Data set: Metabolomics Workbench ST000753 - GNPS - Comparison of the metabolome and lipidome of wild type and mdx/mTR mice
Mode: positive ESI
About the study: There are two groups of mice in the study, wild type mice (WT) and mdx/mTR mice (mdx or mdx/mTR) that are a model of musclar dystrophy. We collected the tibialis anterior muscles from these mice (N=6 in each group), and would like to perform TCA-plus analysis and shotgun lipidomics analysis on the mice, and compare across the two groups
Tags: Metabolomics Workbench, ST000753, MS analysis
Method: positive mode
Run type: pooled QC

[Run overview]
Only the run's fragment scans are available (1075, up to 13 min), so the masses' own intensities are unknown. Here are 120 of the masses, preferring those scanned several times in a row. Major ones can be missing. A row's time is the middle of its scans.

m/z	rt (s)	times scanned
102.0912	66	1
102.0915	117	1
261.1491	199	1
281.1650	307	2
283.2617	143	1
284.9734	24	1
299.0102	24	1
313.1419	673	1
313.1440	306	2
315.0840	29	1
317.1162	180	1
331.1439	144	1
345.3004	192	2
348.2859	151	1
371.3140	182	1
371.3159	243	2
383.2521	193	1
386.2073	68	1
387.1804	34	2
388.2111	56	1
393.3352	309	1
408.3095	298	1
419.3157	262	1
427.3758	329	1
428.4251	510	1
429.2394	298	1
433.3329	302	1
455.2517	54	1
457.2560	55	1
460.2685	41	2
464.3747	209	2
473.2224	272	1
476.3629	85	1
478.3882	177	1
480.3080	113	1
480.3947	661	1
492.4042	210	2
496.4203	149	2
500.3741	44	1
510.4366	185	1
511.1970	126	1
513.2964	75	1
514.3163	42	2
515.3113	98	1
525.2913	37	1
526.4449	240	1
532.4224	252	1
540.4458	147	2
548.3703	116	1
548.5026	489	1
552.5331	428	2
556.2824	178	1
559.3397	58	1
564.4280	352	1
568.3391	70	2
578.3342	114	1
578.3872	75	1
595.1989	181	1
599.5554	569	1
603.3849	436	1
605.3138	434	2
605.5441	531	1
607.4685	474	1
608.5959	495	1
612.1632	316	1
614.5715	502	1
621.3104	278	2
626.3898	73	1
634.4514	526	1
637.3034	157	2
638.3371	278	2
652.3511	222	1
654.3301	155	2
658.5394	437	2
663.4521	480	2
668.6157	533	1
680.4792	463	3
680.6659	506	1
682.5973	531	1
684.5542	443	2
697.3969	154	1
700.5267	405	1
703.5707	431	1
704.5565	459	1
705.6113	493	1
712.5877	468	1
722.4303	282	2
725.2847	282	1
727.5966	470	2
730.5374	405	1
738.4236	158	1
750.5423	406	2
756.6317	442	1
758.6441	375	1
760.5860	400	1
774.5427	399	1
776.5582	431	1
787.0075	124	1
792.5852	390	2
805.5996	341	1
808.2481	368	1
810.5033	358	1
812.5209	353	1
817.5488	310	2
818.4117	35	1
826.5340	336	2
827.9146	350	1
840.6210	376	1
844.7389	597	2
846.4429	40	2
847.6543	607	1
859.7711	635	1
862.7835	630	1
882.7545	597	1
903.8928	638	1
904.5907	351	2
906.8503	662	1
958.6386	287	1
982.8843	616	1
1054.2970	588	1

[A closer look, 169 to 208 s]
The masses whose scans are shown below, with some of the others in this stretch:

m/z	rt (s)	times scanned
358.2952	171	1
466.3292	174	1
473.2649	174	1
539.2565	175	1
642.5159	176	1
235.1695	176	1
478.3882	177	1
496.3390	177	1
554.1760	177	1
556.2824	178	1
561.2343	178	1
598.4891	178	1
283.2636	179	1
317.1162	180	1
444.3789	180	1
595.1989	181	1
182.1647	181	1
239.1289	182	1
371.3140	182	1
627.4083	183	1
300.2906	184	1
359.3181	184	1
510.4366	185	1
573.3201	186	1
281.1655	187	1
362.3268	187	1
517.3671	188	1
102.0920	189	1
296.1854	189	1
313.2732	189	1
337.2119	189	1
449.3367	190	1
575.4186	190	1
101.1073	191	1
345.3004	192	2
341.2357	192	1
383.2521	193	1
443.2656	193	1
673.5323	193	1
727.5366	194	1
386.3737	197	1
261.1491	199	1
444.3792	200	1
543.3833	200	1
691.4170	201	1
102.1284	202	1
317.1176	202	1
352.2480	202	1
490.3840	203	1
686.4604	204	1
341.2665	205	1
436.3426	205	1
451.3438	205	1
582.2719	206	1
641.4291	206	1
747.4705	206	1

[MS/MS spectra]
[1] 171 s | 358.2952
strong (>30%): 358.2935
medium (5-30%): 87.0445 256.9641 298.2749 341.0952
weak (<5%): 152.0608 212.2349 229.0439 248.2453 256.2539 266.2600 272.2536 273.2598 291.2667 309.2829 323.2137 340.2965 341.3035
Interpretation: Ion formula probably C20H40NO4+.

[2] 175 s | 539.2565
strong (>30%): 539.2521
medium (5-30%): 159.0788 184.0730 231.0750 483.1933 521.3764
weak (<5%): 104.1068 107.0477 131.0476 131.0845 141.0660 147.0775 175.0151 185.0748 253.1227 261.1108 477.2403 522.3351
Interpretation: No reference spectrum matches. No confident formula. Neutral losses: C4H8 to 483.1933. Fragments with one fitting formula: 131.0845 C10H11+, 104.1068 C5H14NO+.

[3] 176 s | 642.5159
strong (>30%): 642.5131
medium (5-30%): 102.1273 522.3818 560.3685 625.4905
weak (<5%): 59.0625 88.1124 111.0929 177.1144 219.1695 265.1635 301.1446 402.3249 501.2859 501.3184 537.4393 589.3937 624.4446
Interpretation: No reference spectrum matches. No confident formula. Neutral losses: NH3 to 625.4905. Fragments with one fitting formula: 102.1273 C6H16N+, 88.1124 C5H14N+.

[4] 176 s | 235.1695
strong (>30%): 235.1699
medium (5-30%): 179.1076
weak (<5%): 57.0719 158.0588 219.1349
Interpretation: Ion C15H23O2+, likely [M+H]+ of C15H22O2; structure open.

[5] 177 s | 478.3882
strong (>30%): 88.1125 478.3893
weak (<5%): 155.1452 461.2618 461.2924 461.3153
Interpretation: Ion formula probably C29H52NO4+. A better scan would help confirm this. (p = 0.86).
Peak assignments:
88.1125: C5H14N+
478.3893: precursor

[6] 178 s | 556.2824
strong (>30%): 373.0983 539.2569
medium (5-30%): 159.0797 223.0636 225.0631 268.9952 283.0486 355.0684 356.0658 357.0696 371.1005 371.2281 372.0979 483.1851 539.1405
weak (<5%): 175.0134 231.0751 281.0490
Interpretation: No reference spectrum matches. Ranked ion formulas (unconfirmed): C30H42N3O5S+ 0.21. Neutral losses: NH3 to 539.2569.

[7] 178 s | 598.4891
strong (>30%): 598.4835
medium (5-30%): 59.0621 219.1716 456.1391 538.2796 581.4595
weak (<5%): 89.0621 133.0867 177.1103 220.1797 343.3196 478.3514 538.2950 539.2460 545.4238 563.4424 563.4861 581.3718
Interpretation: The ion is C31H68NO9+. A better scan would help confirm this.

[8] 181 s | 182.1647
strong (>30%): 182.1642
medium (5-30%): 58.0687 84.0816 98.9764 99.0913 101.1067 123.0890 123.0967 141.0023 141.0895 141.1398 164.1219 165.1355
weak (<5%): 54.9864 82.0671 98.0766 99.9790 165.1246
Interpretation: Ion formula probably C10H20N3+. This spectrum alone may not be enough to confirm it.

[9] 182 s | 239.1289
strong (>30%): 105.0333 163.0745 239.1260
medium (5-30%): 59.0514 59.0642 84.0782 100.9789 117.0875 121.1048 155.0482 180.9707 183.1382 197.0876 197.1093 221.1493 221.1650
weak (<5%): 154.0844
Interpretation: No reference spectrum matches. Ranked ion formulas (unconfirmed): C13H19O4+ 0.12.

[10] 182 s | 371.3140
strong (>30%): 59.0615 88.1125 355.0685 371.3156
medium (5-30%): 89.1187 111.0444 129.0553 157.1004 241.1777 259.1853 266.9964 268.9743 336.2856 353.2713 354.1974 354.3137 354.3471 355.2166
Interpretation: Ion formula probably C22H43O4+. A better scan would help confirm this.

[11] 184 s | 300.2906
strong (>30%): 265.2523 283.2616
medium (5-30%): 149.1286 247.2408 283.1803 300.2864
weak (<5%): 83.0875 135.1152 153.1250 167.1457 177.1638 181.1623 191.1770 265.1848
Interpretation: Ion formula probably C18H38NO2+. Another ion of the same compound would help confirm this. (p = 0.78).
Peak assignments:
247.2408: C18H31+ (2 H2O + NH3 lost)
265.2523: C18H33O+ (H2O + NH3 lost)
283.2616: C18H35O2+ (NH3 lost)
300.2864: precursor

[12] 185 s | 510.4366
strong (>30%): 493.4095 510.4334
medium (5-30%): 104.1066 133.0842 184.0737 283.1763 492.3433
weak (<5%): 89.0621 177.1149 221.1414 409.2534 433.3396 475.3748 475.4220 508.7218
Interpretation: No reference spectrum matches. No confident formula. Neutral losses: NH3 to 493.4095. Fragments with one fitting formula: 104.1066 C5H14NO+.

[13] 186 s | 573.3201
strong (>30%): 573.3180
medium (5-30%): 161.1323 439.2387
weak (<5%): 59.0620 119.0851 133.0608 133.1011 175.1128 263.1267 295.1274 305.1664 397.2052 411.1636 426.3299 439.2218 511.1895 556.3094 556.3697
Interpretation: Ion formula probably C36H45O6+. (p = 0.52).
Peak assignments:
119.0851: C9H11+
133.1011: C10H13+
161.1323: C12H17+
263.1267: C15H19O4+
439.2387: C34H31+
573.3180: precursor

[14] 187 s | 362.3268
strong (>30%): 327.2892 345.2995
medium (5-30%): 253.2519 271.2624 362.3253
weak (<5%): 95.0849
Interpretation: Probably MG 17:0, C20H40O4, as [M+NH4]+. (p = 0.83).
Peak assignments:
95.0849: C7H11+
253.2519: C17H33O+
271.2624: C17H35O2+ (C3H9NO2 lost)
327.2892: C20H39O3+ (H2O + NH3 lost)
345.2995: C20H41O4+ (NH3 lost)
362.3253: precursor

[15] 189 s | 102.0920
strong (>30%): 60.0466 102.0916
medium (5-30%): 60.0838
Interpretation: Ion formula probably C5H12NO+.

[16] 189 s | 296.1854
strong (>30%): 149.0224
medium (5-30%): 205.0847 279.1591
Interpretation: Likely Dibutyl phthalate, CCCCOC(=O)c1ccccc1C(=O)OCCCC or a close isomer (C16H22O4, [M+NH4]+). (p = 0.90). Likely class: Benzene and substituted derivatives.
Possible structures for C16H22O4 [M+NH4]+ (probability):
Dibutyl phthalate, CCCCOC(=O)c1ccccc1C(=O)OCCCC: 0.45
Diisobutyl phthalate, CC(C)COC(=O)c1ccccc1C(=O)OCC(C)C: 0.03
something else: 0.52
Peak assignments:
149.0224: C8H5O3+
279.1591: C16H23O4+ (NH3 lost)

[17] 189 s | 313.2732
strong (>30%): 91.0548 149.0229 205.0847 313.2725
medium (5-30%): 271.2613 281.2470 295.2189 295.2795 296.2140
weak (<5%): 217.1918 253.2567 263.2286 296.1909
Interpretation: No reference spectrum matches. No confident formula. Neutral losses: CH4O to 281.2470, C2H2O to 271.2613. Fragments with one fitting formula: 91.0548 C7H7+.

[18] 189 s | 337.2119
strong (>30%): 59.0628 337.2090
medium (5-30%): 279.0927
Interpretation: The ion is C18H29N2O4+. Another ion of the same compound would help confirm this. Some main peaks are unassigned, so the spectrum may be mixed.

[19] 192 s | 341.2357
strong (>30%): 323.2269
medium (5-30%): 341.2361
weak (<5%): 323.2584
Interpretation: Reads as calcium adduct ion (CaC18H37O3+). (p = 0.53)

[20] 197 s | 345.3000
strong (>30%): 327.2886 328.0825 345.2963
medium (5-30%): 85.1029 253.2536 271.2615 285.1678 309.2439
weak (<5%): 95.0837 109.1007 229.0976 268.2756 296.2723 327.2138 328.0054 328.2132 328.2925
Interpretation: Appears at about the same time as scan 14, and the two masses fit one molecule, C20H40O4, as [M+NH4]+ there and [M+H]+ here. Tentatively the lipid MG 17:0 (C20H40O4, [M+H]+). (p = 0.53).
Peak assignments:
271.2615: C17H35O2+ (C3H6O2 lost)
327.2886: C20H39O3+ (H2O lost)
345.2963: precursor

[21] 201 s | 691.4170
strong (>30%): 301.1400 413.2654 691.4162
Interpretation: Ion formula probably C40H60NaO8+. (p = 0.82).
Peak assignments:
301.1400: C16H22NaO4+
691.4162: precursor

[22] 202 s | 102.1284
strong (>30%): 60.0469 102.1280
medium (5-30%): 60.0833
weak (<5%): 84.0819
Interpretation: Ion formula probably C6H16N+.

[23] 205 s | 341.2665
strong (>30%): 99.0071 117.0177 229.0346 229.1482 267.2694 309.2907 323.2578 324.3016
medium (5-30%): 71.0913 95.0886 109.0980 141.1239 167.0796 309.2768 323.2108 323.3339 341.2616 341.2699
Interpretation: Ion formula probably C20H37O4+.

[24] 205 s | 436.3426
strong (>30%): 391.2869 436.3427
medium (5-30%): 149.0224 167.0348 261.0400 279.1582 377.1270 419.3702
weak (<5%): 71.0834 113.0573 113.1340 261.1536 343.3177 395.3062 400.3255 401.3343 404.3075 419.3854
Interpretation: Ion formula probably C26H46NO4+. A better scan would help confirm this.

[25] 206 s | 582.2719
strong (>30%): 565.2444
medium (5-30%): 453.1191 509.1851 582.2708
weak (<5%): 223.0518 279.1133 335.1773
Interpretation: Ion formula probably C29H46NO7P2+. (p = 0.59).
Peak assignments:
223.0518: C11H12O3P+
279.1133: C15H20O3P+
453.1191: C21H27O7P2+
509.1851: C25H35O7P2+ (C4H11N lost)
565.2444: C29H43O7P2+ (NH3 lost)
582.2708: precursor

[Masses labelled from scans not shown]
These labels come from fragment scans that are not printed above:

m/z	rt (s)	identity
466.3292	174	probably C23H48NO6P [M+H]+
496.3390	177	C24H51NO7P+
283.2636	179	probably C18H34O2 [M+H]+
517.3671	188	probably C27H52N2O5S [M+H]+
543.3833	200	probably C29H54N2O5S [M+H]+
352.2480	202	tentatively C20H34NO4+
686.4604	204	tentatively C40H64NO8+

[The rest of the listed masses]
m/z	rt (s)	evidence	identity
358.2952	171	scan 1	tentatively C20H40NO4+
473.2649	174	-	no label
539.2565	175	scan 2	no label
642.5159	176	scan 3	no label
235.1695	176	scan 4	probably C15H22O2 [M+H]+
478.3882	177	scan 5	tentatively C29H52NO4+
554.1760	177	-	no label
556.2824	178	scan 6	no label
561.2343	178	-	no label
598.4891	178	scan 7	probably C31H68NO9+
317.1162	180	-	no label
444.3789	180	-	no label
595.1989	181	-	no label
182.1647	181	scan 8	tentatively C10H20N3+
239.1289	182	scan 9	no label
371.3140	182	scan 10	tentatively C22H43O4+
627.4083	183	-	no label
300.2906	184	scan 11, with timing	probably [M+NH4]+ of the molecule that gives 283.2636 (C18H34O2)
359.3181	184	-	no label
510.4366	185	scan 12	no label
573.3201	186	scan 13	tentatively C36H45O6+
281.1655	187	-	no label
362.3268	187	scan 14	likely MG 17:0, C20H40O4 [M+NH4]+
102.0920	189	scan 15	tentatively C5H12NO+
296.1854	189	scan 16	likely Dibutyl phthalate or an isomer, C16H22O4 [M+NH4]+, usually a lab contaminant
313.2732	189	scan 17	no label
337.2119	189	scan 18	probably C18H29N2O4+ (the spectrum may be mixed)
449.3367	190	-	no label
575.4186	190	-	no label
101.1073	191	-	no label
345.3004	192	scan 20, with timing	probably [M+H]+ of the molecule that gives 362.3268 (likely MG 17:0)
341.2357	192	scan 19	probably a calcium adduct ion
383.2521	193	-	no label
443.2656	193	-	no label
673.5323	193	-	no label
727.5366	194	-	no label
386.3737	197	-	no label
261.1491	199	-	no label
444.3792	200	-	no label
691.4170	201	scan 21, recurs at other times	tentatively C40H60NaO8+ (perhaps background, or a peak's tail)
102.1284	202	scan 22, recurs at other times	tentatively C6H16N+ (perhaps background, or a peak's tail)
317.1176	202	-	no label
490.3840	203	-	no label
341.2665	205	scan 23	tentatively C20H37O4+
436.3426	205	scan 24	tentatively C26H46NO4+
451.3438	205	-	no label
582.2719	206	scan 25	tentatively C29H46NO7P2+
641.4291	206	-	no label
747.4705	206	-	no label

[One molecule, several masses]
- At 179 s, 2 masses probably come from one molecule, C18H34O2: 283.2636 [M+H]+ and 300.2906 [M+NH4]+.
- At 187 s, 2 masses probably come from one molecule, likely MG 17:0 (C20H40O4): 362.3268 [M+NH4]+ and 345.3004 [M+H]+.